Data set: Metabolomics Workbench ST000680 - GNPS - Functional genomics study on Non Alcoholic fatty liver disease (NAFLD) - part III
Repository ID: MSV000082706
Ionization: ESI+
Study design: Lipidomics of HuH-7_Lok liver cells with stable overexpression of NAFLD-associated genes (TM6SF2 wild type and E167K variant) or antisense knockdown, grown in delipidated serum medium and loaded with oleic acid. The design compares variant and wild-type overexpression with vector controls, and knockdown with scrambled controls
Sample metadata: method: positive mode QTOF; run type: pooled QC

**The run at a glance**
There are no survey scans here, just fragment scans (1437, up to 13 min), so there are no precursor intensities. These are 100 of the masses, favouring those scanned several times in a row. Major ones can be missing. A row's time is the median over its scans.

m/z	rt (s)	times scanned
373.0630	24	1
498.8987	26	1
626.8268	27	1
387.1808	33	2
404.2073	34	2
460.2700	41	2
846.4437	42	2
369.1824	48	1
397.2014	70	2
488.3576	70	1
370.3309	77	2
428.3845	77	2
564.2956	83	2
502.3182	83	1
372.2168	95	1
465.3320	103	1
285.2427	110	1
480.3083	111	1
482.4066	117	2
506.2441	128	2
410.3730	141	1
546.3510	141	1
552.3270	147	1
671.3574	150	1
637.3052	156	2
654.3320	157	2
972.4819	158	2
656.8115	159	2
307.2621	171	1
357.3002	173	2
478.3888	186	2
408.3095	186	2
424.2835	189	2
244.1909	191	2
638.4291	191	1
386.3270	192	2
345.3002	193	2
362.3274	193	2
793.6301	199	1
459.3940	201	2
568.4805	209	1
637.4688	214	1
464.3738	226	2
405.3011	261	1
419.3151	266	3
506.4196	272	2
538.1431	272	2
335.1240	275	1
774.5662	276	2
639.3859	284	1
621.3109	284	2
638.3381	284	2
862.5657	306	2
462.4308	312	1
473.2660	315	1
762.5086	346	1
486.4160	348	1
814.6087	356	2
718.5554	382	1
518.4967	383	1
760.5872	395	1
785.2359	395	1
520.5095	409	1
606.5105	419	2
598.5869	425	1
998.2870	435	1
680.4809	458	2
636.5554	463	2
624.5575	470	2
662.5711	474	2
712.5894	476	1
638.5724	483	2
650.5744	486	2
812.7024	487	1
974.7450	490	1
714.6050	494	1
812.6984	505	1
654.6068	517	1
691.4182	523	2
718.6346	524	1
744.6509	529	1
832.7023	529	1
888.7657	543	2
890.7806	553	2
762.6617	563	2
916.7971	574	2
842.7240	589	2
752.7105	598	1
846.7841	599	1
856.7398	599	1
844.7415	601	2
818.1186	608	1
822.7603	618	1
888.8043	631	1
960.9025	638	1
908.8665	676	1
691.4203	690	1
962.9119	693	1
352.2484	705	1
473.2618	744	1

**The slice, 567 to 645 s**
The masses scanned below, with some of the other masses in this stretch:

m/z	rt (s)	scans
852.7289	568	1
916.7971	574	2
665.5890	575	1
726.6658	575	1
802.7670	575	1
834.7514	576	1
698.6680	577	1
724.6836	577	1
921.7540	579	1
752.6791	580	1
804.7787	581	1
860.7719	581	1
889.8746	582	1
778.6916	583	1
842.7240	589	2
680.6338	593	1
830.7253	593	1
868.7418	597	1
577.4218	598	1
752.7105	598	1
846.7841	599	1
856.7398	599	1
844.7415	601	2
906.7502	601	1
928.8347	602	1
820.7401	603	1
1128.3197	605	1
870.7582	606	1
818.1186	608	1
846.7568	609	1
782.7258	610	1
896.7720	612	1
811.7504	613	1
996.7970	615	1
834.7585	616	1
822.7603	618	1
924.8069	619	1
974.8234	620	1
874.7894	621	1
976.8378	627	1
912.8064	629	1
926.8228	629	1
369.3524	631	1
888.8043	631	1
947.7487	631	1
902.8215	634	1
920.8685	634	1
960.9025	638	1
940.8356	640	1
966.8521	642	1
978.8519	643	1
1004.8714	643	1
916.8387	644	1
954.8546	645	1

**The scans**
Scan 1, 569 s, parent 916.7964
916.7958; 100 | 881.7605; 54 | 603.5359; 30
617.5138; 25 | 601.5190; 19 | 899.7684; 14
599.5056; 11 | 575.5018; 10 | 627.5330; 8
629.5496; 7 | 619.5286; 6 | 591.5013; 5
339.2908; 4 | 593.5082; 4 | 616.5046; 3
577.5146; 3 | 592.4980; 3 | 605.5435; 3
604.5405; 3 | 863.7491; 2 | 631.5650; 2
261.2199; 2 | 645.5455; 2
Tentative: TG 54:4;O (C57H102O7, [M+NH4]+). Only the total of carbons and double bonds is known. Class: triacylglycerol.
Peak formulas, by exact mass: 261.2199 C18H29O+ | 339.2908 C21H39O3+ | 599.5056 C39H67O4+ | 601.5190 C39H69O4+ | 863.7491 C57H99O5+ | 881.7605 C57H101O6+ | 916.7958 C57H106NO7+ (precursor)

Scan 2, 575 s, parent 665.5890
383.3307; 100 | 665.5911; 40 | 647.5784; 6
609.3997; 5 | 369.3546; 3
Best ion formula, uncertain: C45H77O3+. Likely class: Steroids and steroid derivatives.
Peak formulas, by exact mass: 383.3307 C27H43O+ | 647.5784 C45H75O2+ | 665.5911 C45H77O3+ (precursor)
Possible structures for C45H76O3 [M+H]+ (probability): CCCCCCCCC=CCCCCCCCC(=O)OC1CCC2(C)C(=CC(=O)C3C2CCC2(C)C(C(C)CCCC(C)C)CCC32)C1 (0.19) | CCCCCCCCC=CCCCCCCCC(=O)OC1CCC2(C)C(CCC3=C4C(=O)CC(C(C)CCCC(C)C)C4(C)CCC32)C1 (0.10) | CCCCCC=CCC=CCCCCCCCC(=O)OC1CC(O)CC2=CCC3C4CCC(C(C)CCCC(C)C)C4(C)CCC3C21C (0.04) | something else (0.67)

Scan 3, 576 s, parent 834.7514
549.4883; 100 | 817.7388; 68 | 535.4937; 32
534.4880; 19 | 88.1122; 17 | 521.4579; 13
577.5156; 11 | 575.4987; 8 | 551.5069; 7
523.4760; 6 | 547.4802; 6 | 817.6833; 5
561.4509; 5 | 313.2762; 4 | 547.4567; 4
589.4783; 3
Level 4: C52H100NO6+.
Peak formulas, by exact mass: 88.1122 C5H14N+ | 521.4579 C33H61O4+ | 534.4880 C34H64NO3+ | 549.4883 C35H65O4+ | 551.5069 C35H67O4+ | 577.5156 C37H69O4+

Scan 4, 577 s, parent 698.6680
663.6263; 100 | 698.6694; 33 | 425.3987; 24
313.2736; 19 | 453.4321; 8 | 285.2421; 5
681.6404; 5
DG 16:0_24:0, C43H84O5, [M+NH4]+; diacylglycerol by its class-specific fragments.
Peak formulas, by exact mass: 285.2421 C17H33O3+ | 313.2736 C19H37O3+ | 425.3987 C27H53O3+ | 453.4321 C29H57O3+ | 663.6263 C43H83O4+ | 681.6404 C43H85O5+ | 698.6694 C43H88NO5+ (precursor)

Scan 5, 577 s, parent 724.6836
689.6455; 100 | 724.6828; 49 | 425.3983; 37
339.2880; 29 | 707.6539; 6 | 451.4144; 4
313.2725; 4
Lipid: DG 18:1_24:0 (C45H86O5, [M+NH4]+).
Peak formulas, by exact mass: 339.2880 C21H39O3+ | 425.3983 C27H53O3+ | 689.6455 C45H85O4+ | 707.6539 C45H87O5+ | 724.6828 C45H90NO5+ (precursor)

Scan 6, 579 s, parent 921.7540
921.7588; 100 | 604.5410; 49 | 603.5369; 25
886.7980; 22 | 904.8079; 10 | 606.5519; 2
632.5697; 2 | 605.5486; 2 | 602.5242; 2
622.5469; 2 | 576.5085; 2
Best ion formula, uncertain: C57H102NaO7+.
Peak formulas, by exact mass: 603.5369 C39H71O4+ | 921.7588 C57H102NaO7+ (precursor)

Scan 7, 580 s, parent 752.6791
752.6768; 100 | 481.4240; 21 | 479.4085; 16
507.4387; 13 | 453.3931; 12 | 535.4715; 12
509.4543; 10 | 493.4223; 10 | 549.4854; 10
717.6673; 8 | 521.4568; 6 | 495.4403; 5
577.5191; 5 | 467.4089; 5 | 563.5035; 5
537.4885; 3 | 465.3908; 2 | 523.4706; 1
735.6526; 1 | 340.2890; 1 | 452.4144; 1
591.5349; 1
The ion is C46H90NO6+. Likely class: Glycerolipids.
Peak formulas, by exact mass: 453.3931 C28H53O4+ | 465.3908 C29H53O4+ | 467.4089 C29H55O4+ | 479.4085 C30H55O4+ | 481.4240 C30H57O4+ | 493.4223 C31H57O4+ | 495.4403 C31H59O4+ | 507.4387 C32H59O4+ | 509.4543 C32H61O4+ | 521.4568 C33H61O4+ | 523.4706 C33H63O4+ | 535.4715 C34H63O4+ | 537.4885 C34H65O4+ | 549.4854 C35H65O4+ | 563.5035 C36H67O4+ | 577.5191 C37H69O4+ | 717.6673 C46H87NO4+• | 735.6526 C46H87O6+ | 752.6768 C46H90NO6+ (precursor)

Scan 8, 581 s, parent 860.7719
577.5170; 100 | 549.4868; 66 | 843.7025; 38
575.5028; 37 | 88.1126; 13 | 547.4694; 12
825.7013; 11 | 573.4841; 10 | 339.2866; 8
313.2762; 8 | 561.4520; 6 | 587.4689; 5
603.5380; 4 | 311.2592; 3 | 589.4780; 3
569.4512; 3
The ion is C54H102NO6+. Likely class: Glycerolipids.
Peak formulas, by exact mass: 547.4694 C35H63O4+ | 549.4868 C35H65O4+ | 561.4520 C35H61O5+ | 573.4841 C37H65O4+ | 575.5028 C37H67O4+ | 577.5170 C37H69O4+ | 603.5380 C39H71O4+

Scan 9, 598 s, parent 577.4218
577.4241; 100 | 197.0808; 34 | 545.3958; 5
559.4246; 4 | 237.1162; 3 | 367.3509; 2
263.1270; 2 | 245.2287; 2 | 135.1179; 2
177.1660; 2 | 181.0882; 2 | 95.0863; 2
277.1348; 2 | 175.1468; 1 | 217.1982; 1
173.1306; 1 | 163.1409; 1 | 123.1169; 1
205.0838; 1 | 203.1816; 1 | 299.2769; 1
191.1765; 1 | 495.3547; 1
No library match. Formula: undetermined. Precursor loses CH4O to 545.3958. By mass alone: 135.1179 C10H15+.

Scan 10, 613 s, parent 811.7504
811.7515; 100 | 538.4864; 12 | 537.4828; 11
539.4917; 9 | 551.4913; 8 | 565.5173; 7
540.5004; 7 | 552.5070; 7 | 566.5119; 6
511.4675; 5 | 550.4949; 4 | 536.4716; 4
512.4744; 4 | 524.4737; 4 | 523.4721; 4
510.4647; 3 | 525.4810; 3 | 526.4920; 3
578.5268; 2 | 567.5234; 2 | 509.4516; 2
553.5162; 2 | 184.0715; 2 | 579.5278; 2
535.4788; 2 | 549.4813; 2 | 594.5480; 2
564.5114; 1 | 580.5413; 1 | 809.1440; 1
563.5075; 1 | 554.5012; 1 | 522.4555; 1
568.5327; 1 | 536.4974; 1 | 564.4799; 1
Best ion formula, uncertain: C49H99N2O6+.
Peak formulas, by exact mass: 523.4721 C33H63O4+ | 538.4864 C33H64NO4+ | 540.5004 C33H66NO4+ | 549.4813 C30H65N2O6+ | 553.5162 C35H69O4+ | 565.5173 C36H69O4+ | 566.5119 C35H68NO4+ | 568.5327 C35H70NO4+ | 594.5480 C37H72NO4+ | 811.7515 C49H99N2O6+ (precursor)
Possible structures for C49H95NO6 [M+NH4]+ (probability): CCCCCC(CCCCC)CCOC(=O)CCCCCCCC(CCCCCCCC(=O)OCCC(CCCCC)CCCCC)OC(=O)CCCN(C)C (0.14) | CCCCCCCCCCCOC(=O)CCCCCC(CCCCCCCC(=O)OC(CCCCCCCC)CCCCCCCC)OC(=O)CCCN(C)C (0.04) | something else (0.82)

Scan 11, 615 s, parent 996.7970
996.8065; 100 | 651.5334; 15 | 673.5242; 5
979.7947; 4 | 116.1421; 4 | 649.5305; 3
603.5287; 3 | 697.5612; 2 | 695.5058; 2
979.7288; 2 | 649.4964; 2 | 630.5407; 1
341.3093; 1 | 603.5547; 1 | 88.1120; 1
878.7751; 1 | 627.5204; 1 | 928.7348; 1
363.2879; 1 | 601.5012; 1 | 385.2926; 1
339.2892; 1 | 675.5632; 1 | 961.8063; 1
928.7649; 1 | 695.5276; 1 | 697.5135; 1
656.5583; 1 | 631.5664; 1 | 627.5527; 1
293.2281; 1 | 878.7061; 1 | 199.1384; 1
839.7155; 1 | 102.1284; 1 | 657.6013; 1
Best ion formula, uncertain: C63H107NNaO6+. This ion alone may not settle the call.
Peak formulas, by exact mass: 88.1120 C5H14N+ | 293.2281 C22H29+ | 601.5012 C42H65O2+ | 603.5287 C37H72NaO4+ | 603.5547 C36H75O6+ | 630.5407 C38H73NNaO4+ | 649.4964 C44H66NaO2+ | 649.5305 C45H70NaO+ | 695.5058 C45H68NaO4+ | 695.5276 C44H71O6+ | 697.5135 C45H70NaO4+ | 928.7348 C58H99NNaO6+ | 979.7947 C63H106NNaO5+• | 996.8065 C63H107NNaO6+ (precursor)

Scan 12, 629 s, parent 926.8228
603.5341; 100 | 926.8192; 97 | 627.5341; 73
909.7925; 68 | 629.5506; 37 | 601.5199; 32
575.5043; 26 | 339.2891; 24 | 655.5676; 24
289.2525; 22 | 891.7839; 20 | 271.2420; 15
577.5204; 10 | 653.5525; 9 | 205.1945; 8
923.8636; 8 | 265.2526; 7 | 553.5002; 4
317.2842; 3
[M+NH4]+ of TG 56:5, C59H104O6 (rule-based lipid annotation). Only the total of carbons and double bonds is known.
Peak formulas, by exact mass: 205.1945 C15H25+ | 265.2526 C18H33O+ | 271.2420 C20H31+ | 289.2525 C20H33O+ | 339.2891 C21H39O3+ | 575.5043 C37H67O4+ | 577.5204 C37H69O4+ | 601.5199 C39H69O4+ | 603.5341 C39H71O4+ | 627.5341 C41H71O4+ | 629.5506 C41H73O4+ | 653.5525 C43H73O4+ | 655.5676 C43H75O4+ | 891.7839 C59H103O5+ | 909.7925 C59H105O6+ | 926.8192 C59H108NO6+ (precursor)

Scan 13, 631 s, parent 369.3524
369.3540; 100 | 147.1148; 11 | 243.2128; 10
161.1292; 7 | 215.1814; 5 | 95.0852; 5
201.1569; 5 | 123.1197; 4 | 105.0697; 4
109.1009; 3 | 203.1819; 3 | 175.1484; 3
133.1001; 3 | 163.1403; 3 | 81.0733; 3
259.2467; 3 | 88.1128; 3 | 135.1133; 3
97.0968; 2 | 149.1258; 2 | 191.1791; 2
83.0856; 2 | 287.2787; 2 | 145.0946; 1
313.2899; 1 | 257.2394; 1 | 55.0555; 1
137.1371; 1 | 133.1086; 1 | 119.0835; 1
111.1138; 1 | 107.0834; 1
The ion is C27H45+.

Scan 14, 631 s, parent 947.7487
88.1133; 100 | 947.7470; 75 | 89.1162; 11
Comes out with scan 12, and together they fit one molecule, C59H104O6, as [M+NH4]+ there and [M+K]+ here. The ion is then C59H104KO6+.

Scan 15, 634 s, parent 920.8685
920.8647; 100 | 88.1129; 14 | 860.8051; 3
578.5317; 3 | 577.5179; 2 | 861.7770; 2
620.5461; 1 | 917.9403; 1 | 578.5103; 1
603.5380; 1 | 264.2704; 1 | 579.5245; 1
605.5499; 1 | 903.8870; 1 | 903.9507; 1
The ion is C58H114NO6+. Likely class: Glycerolipids. This scan alone may not settle the call.
Peak formulas, by exact mass: 264.2704 C18H34N+ | 577.5179 C37H69O4+ | 578.5103 C36H68NO4+ | 605.5499 C39H73O4+ | 860.8051 C55H106NO5+ | 920.8647 C58H114NO6+ (precursor)

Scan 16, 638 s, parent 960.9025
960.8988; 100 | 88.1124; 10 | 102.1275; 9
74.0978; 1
Best ion formula, uncertain: C61H118NO6+.

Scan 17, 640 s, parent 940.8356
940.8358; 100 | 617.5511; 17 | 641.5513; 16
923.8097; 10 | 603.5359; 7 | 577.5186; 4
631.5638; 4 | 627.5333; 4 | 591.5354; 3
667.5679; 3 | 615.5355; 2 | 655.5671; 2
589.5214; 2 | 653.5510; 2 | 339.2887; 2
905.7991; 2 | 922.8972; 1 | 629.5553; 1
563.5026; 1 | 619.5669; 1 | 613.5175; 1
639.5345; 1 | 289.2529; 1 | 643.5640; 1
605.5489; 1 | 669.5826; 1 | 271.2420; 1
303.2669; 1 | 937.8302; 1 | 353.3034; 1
[M+NH4]+ of TG 57:5, C60H106O6 (rule-based lipid annotation).
Peak formulas, by exact mass: 271.2420 C20H31+ | 289.2529 C20H33O+ | 339.2887 C21H39O3+ | 563.5026 C36H67O4+ | 577.5186 C37H69O4+ | 589.5214 C38H69O4+ | 591.5354 C38H71O4+ | 603.5359 C39H71O4+ | 605.5489 C39H73O4+ | 613.5175 C40H69O4+ | 615.5355 C40H71O4+ | 617.5511 C40H73O4+ | 619.5669 C40H75O4+ | 627.5333 C41H71O4+ | 631.5638 C41H75O4+ | 639.5345 C42H71O4+ | 641.5513 C42H73O4+ | 643.5640 C42H75O4+ | 653.5510 C43H73O4+ | 655.5671 C43H75O4+ | 667.5679 C44H75O4+ | 669.5826 C44H77O4+ | 905.7991 C60H105O5+ | 923.8097 C60H107O6+ | 940.8358 C60H110NO6+ (precursor)

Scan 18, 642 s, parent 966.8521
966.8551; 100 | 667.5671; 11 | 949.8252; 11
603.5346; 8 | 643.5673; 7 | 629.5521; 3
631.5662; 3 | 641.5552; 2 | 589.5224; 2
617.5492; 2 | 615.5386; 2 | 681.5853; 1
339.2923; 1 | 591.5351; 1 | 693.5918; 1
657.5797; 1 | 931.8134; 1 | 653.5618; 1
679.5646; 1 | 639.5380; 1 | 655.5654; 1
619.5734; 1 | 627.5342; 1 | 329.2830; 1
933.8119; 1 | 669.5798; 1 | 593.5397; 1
The ion is C62H112NO6+. Likely class: Glycerolipids.
Peak formulas, by exact mass: 329.2830 C23H37O+ | 339.2923 C24H37N+• | 591.5351 C38H71O4+ | 603.5346 C39H71O4+ | 615.5386 C40H71O4+ | 617.5492 C40H73O4+ | 627.5342 C41H71O4+ | 629.5521 C41H73O4+ | 631.5662 C41H75O4+ | 639.5380 C42H71O4+ | 643.5673 C42H75O4+ | 655.5654 C43H75O4+ | 657.5797 C43H77O4+ | 667.5671 C44H75O4+ | 669.5798 C44H77O4+ | 679.5646 C45H75O4+ | 681.5853 C45H77O4+ | 693.5918 C42H79NO6+• | 931.8134 C62H107O5+ | 949.8252 C62H109O6+ | 966.8551 C62H112NO6+ (precursor)

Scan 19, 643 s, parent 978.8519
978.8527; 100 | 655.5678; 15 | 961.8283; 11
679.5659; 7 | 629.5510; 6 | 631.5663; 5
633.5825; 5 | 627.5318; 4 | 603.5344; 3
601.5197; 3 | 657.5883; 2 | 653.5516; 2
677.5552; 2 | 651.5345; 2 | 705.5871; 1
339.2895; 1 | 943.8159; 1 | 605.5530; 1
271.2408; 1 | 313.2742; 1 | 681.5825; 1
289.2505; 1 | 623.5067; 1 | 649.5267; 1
Level 3: TG 60:7 | C63H108O6 | [M+NH4]+.
Peak formulas, by exact mass: 271.2408 C20H31+ | 313.2742 C19H37O3+ | 339.2895 C21H39O3+ | 601.5197 C39H69O4+ | 603.5344 C39H71O4+ | 627.5318 C41H71O4+ | 629.5510 C41H73O4+ | 631.5663 C41H75O4+ | 633.5825 C41H77O4+ | 651.5345 C43H71O4+ | 653.5516 C43H73O4+ | 655.5678 C43H75O4+ | 677.5552 C45H73O4+ | 679.5659 C45H75O4+ | 681.5825 C45H77O4+ | 943.8159 C63H107O5+ | 961.8283 C63H109O6+ | 978.8527 C63H112NO6+ (precursor)

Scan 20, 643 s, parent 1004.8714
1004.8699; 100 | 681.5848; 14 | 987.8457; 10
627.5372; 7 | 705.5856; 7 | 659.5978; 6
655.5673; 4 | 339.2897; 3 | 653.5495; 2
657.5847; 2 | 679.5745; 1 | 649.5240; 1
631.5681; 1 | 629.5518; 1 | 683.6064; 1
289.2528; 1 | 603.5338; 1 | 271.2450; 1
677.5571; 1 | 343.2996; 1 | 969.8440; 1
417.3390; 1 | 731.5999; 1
Level 3: TG 62:8 | C65H110O6 | [M+NH4]+. Only the total of carbons and double bonds is known.
Peak formulas, by exact mass: 289.2528 C20H33O+ | 339.2897 C21H39O3+ | 343.2996 C24H39O+ | 603.5338 C39H71O4+ | 627.5372 C41H71O4+ | 629.5518 C41H73O4+ | 631.5681 C41H75O4+ | 653.5495 C43H73O4+ | 655.5673 C43H75O4+ | 659.5978 C43H79O4+ | 679.5745 C41H77NO6+• | 681.5848 C45H77O4+ | 705.5856 C47H77O4+ | 1004.8699 C65H114NO6+ (precursor)

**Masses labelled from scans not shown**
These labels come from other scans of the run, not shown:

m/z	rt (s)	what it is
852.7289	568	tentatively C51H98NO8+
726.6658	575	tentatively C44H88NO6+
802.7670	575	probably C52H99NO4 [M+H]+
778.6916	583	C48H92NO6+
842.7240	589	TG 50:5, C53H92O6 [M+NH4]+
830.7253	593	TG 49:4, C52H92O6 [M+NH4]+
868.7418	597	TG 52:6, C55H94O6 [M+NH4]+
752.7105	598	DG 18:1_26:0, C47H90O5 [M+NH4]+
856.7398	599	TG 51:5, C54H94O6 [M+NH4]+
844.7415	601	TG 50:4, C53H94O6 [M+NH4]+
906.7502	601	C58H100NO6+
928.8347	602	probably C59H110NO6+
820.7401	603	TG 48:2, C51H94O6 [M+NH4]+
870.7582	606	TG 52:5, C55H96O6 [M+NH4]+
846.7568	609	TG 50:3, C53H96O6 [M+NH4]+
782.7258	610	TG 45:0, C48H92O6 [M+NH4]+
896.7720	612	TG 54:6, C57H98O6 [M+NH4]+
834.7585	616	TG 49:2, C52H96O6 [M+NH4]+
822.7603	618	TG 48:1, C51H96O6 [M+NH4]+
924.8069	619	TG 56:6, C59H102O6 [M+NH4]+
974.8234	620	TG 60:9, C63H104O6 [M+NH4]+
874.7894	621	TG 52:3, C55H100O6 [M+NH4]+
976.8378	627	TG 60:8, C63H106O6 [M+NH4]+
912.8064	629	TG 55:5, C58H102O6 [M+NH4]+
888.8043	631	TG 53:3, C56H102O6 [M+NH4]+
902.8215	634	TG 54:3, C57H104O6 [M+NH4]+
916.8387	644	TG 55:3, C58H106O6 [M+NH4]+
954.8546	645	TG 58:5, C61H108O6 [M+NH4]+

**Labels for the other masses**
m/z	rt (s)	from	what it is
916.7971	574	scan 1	tentatively TG 54:4;O or an isomer, C57H102O7 [M+NH4]+
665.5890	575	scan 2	tentatively C45H77O3+
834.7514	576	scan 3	C52H100NO6+
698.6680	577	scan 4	DG 16:0_24:0, C43H84O5 [M+NH4]+
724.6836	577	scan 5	DG 18:1_24:0, C45H86O5 [M+NH4]+
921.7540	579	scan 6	tentatively C57H102NaO7+
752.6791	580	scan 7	C46H90NO6+
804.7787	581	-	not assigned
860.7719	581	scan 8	C54H102NO6+
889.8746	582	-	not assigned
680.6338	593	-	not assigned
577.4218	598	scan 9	not assigned
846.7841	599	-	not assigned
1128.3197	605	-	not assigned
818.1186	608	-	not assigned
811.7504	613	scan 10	tentatively C49H99N2O6+
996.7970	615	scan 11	tentatively C63H107NNaO6+
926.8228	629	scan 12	TG 56:5, C59H104O6 [M+NH4]+
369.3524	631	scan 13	probably C27H45+
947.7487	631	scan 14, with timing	probably [M+K]+ of the molecule that gives 926.8228 (TG 56:5)
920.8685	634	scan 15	probably C58H114NO6+
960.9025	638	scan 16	tentatively C61H118NO6+
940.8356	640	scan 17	TG 57:5, C60H106O6 [M+NH4]+
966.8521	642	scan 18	C62H112NO6+
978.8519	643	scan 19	TG 60:7, C63H108O6 [M+NH4]+
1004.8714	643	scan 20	TG 62:8, C65H110O6 [M+NH4]+

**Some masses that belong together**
- At 629 s, 2 masses probably come from one molecule, TG 56:5 (C59H104O6): 926.8228 [M+NH4]+ and 947.7487 [M+K]+.